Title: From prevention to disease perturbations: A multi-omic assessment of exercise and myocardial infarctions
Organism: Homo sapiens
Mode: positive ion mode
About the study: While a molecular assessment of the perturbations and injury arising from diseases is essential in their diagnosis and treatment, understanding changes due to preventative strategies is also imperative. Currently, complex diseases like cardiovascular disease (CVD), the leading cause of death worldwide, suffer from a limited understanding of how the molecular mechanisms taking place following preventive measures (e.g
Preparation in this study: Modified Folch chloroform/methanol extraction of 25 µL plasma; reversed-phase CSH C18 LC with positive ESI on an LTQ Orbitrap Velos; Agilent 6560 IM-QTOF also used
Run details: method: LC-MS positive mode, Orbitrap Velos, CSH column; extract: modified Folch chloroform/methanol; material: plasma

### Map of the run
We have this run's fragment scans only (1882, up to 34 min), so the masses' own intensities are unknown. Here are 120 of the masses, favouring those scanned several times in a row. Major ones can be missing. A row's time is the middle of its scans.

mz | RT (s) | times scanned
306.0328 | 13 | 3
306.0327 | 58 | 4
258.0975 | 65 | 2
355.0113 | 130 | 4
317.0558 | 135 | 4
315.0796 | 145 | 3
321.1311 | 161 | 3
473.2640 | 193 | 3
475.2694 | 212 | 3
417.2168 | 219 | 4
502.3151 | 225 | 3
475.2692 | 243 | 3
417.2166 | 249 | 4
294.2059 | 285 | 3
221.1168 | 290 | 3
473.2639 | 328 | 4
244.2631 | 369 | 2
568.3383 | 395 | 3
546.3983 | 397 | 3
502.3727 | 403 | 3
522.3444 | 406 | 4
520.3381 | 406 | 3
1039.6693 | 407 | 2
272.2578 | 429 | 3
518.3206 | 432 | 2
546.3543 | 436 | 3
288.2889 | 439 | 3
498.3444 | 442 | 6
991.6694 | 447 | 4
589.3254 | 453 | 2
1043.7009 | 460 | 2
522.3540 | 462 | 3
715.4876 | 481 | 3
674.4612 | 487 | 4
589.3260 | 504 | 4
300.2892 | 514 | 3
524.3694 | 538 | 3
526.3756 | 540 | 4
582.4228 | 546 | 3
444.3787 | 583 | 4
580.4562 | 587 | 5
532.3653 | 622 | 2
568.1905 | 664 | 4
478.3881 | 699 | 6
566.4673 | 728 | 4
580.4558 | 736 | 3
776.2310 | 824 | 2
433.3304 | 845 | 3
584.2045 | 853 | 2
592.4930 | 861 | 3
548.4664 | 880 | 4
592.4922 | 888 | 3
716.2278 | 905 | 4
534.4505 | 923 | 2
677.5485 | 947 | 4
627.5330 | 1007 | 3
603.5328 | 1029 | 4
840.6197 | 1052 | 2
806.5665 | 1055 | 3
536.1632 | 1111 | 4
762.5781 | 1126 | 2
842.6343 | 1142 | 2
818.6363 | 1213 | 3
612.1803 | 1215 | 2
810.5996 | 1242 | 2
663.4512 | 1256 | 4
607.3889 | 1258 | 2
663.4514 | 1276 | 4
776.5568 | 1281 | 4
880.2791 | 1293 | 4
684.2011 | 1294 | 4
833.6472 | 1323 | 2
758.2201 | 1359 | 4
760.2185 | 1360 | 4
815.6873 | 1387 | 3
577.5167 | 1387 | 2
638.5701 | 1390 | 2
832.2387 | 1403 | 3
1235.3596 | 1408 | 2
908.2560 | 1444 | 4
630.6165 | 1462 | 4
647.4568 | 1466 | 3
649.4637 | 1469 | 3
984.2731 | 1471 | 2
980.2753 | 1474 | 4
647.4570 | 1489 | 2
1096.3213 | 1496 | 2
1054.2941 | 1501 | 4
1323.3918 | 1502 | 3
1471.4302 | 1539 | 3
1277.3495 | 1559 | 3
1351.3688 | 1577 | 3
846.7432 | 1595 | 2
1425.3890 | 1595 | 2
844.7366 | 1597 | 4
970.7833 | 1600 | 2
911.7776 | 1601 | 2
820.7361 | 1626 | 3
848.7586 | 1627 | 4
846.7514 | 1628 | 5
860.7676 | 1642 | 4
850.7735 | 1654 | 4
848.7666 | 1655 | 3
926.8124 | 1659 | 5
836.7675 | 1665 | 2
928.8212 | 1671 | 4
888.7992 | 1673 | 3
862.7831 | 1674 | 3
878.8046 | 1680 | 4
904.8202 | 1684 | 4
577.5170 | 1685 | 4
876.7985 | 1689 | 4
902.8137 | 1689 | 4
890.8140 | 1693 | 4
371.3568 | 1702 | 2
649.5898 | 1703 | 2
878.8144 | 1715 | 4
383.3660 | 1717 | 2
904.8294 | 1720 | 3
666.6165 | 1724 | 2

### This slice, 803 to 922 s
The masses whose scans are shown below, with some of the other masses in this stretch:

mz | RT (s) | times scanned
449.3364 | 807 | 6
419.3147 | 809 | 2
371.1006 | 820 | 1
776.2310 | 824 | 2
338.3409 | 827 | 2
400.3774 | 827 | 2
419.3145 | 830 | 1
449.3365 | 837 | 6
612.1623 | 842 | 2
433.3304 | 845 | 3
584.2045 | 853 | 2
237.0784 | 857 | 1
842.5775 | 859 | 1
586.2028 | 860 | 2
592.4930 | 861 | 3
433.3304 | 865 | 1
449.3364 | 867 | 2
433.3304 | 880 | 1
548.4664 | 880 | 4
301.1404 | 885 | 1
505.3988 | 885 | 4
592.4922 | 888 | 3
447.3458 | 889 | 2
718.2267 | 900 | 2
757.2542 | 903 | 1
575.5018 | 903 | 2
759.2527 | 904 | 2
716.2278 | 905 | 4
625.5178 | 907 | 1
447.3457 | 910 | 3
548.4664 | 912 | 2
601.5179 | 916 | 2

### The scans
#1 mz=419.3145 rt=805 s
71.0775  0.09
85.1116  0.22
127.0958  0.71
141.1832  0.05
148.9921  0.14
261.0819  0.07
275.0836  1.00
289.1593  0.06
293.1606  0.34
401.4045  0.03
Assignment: The ion is C26H43O4+. A better scan would help confirm this. Much of the strong signal is not assigned to this ion.

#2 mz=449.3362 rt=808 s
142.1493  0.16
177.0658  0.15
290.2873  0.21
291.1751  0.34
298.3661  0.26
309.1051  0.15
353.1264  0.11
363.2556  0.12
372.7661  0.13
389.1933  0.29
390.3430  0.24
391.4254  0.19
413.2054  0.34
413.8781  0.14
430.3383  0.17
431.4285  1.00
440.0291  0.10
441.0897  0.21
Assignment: Tentative composition C26H45N2O4+. A better scan would help confirm this. Much of the strong signal is not assigned to this ion.

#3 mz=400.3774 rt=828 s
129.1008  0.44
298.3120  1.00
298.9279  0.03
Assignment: Tentative composition C24H50NO3+.

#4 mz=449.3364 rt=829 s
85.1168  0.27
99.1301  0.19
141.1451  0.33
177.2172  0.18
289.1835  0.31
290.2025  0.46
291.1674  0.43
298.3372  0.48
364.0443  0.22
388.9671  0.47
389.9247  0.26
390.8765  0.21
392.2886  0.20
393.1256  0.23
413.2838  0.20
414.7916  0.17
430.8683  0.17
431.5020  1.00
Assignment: Tentative composition C26H45N2O4+. A better scan would help confirm this. Much of the strong signal is not assigned to this ion.

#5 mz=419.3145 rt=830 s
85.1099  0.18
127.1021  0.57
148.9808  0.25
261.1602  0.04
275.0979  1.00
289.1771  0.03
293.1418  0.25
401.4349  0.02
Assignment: The ion is C26H43O4+. A better scan would help confirm this. Much of the strong signal is not assigned to this ion.

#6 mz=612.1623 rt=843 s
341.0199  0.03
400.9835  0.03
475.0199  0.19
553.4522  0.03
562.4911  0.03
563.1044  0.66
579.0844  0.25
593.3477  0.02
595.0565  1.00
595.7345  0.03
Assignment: Likely siloxane background ion. A better scan would help confirm this. Confidence 0.93.

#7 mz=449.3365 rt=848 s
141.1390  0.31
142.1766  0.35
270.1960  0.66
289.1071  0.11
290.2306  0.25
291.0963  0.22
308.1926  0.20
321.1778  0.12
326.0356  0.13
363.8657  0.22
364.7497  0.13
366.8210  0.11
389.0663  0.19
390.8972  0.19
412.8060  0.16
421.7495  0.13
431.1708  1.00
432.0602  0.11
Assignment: Tentative composition C26H45N2O4+. A better scan would help confirm this. Much of the strong signal is not assigned to this ion.

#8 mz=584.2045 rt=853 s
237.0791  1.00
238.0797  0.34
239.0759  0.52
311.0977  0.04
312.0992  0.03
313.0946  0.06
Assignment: Formula candidates: C29H34N3O8S+ 0.14.

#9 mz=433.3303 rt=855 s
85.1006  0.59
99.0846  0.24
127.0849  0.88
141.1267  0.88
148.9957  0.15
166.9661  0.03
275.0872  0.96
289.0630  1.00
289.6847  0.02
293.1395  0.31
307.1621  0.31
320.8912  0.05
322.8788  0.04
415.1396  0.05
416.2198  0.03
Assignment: Tentative composition C27H45O4+. A better scan would help confirm this. Much of the strong signal is not assigned to this ion.

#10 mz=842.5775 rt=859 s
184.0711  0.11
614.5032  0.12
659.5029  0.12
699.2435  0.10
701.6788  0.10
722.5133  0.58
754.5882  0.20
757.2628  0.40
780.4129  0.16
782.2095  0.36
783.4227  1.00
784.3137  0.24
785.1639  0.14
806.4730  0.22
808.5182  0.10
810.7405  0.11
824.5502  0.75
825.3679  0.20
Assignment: Tentative composition C50H76N5O6+. Another ion of the same compound would help confirm this.

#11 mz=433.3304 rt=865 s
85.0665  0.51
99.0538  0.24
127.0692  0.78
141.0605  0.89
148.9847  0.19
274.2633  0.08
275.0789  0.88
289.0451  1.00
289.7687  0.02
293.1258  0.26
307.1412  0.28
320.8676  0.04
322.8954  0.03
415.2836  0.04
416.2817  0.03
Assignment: Tentative composition C27H45O4+. A better scan would help confirm this. Much of the strong signal is not assigned to this ion.

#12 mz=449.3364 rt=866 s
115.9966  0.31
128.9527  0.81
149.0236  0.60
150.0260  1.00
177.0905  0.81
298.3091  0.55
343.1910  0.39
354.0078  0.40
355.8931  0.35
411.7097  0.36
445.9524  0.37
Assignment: Tentative composition C26H45N2O4+. A better scan would help confirm this.

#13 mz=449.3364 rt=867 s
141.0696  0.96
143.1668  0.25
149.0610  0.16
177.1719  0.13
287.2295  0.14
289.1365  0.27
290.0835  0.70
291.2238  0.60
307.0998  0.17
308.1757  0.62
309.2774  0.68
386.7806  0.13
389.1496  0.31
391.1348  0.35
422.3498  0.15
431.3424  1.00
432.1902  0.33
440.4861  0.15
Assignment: Tentative composition C26H45N2O4+. Much of the strong signal is not assigned to this ion.

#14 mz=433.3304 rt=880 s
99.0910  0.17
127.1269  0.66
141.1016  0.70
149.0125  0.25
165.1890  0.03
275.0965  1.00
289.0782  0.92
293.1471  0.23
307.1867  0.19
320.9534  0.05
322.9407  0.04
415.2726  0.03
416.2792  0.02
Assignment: Tentative composition C27H45O4+. A better scan would help confirm this. Much of the strong signal is not assigned to this ion.

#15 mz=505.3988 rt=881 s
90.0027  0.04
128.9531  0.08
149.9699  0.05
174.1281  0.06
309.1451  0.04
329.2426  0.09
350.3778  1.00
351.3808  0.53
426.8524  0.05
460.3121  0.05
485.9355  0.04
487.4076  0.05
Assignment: Tentative composition C30H53N2O4+. A better scan would help confirm this. Confidence 0.70.
Candidates for C30H52N2O4 [M+H]+, with the chance of each:
  N-epsilon-Lithocholyllysine, CC(CCC(=O)NCCCCC(N)C(=O)O)C1CCC2C3CCC4CC(O)CCC4(C)C3CCC12C (0.10)
  not listed (0.90)
Peaks:
  350.3778 C24H48N+ loss of C6H5NO4
  329.2426 C17H33N2O4+ loss of C13H20
  174.1281 C12H16N+

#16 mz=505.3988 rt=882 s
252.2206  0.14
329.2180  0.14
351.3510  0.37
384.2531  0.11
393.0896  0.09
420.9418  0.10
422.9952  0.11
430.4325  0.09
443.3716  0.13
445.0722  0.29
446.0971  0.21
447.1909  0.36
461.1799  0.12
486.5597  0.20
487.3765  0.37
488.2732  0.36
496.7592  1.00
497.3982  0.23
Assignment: Tentative composition C30H53N2O4+. A better scan would help confirm this. Much of the strong signal is not assigned to this ion.

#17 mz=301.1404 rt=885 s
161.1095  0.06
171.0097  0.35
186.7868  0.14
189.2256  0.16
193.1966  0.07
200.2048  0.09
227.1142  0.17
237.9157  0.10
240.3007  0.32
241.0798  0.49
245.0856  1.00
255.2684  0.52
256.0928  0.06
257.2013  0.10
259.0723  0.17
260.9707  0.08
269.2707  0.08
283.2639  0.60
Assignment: Tentative composition C16H22NaO4+. A better scan would help confirm this.

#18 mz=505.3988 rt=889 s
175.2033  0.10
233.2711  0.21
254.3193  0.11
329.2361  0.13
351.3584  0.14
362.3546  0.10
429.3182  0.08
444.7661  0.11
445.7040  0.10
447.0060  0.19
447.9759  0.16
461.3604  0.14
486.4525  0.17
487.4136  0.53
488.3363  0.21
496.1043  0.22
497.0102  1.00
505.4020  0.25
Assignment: Tentative composition C30H53N2O4+. A better scan would help confirm this. Much of the strong signal is not assigned to this ion.

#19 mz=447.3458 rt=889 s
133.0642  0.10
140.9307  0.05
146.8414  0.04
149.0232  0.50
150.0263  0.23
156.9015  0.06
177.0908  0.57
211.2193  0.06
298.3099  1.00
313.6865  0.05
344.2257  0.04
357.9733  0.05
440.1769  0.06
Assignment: Tentative composition C28H47O4+. A better scan would help confirm this.

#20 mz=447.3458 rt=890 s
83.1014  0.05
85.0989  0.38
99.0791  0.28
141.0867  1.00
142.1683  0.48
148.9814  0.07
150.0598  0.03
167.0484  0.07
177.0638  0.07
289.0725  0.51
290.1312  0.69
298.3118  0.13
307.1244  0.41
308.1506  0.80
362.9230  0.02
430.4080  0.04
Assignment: Tentative composition C28H47O4+. Much of the strong signal is not assigned to this ion.

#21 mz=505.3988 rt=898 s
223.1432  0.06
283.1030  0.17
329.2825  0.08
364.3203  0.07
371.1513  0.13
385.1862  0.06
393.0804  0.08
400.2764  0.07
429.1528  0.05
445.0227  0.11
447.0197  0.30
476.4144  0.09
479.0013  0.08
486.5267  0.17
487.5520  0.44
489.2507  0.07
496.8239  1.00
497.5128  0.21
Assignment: Tentative composition C30H53N2O4+. A better scan would help confirm this. Much of the strong signal is not assigned to this ion.

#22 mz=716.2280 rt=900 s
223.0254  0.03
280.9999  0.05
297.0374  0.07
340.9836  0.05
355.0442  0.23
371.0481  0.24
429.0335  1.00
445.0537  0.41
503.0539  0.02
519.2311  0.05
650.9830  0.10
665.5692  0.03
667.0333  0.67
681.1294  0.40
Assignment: Likely siloxane background ion. A better scan would help confirm this. Confidence 0.93.

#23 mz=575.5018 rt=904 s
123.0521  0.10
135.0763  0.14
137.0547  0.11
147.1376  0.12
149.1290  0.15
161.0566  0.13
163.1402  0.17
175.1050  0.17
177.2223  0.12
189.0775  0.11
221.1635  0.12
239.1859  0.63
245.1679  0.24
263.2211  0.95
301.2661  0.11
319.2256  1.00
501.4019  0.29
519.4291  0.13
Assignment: Tentative composition C37H67O4+.

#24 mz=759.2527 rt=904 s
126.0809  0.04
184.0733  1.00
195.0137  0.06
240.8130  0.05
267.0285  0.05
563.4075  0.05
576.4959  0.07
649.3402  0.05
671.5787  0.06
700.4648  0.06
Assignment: Formula candidates: C30H47O22+ 0.10.

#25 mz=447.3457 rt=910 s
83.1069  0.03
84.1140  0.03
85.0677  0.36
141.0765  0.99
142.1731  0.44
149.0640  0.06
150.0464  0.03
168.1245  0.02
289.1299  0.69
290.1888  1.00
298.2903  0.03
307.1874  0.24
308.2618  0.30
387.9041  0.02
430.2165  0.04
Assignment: Tentative composition C28H47O4+. A better scan would help confirm this. Much of the strong signal is not assigned to this ion.

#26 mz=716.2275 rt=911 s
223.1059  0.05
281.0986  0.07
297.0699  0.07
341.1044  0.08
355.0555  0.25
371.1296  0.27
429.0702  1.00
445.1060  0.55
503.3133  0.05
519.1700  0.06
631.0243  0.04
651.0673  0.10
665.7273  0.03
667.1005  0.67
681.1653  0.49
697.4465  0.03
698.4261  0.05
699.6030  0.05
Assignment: Likely siloxane background ion. A better scan would help confirm this. Confidence 0.93.

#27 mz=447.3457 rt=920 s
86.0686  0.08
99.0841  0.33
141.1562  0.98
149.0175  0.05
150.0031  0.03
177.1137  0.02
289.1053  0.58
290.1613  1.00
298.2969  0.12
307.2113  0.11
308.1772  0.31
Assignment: Tentative composition C28H47O4+. A better scan would help confirm this. Much of the strong signal is not assigned to this ion.

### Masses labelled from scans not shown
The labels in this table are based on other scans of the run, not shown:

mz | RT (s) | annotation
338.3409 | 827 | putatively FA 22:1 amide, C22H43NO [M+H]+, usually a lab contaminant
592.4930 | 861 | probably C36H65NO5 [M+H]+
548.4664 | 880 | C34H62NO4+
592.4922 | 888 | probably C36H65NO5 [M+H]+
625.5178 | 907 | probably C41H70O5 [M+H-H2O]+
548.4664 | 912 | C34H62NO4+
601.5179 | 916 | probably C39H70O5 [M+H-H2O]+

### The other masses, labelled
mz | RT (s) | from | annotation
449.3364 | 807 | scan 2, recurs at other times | tentatively C26H45N2O4+ (the spectrum may be mixed) (perhaps background, or a peak's tail)
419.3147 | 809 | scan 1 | probably C26H43O4+ (the spectrum may be mixed)
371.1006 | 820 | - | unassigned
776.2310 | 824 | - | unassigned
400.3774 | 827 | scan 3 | tentatively C24H50NO3+
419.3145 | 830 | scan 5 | probably C26H43O4+ (the spectrum may be mixed)
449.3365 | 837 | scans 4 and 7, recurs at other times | tentatively C26H45N2O4+ (the spectrum may be mixed) (perhaps background, or a peak's tail)
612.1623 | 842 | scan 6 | probably a siloxane background ion
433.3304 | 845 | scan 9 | tentatively C27H45O4+ (the spectrum may be mixed)
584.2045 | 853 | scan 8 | unassigned
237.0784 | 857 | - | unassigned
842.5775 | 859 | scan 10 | tentatively C50H76N5O6+
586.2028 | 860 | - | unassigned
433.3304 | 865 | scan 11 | tentatively C27H45O4+ (the spectrum may be mixed)
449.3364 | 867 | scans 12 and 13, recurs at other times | tentatively C26H45N2O4+ (perhaps background, or a peak's tail)
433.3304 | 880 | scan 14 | tentatively C27H45O4+ (the spectrum may be mixed)
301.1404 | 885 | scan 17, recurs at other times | tentatively C16H22NaO4+ (perhaps background, or a peak's tail)
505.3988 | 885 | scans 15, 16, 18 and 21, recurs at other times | tentatively C30H53N2O4+ (perhaps background, or a peak's tail)
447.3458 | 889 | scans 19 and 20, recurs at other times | tentatively C28H47O4+ (perhaps background, or a peak's tail)
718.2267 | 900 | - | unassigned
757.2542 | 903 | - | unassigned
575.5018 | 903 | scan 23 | tentatively C37H67O4+
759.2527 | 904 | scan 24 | unassigned
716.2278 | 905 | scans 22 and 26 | probably a siloxane background ion
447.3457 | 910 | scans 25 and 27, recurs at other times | tentatively C28H47O4+ (the spectrum may be mixed) (perhaps background, or a peak's tail)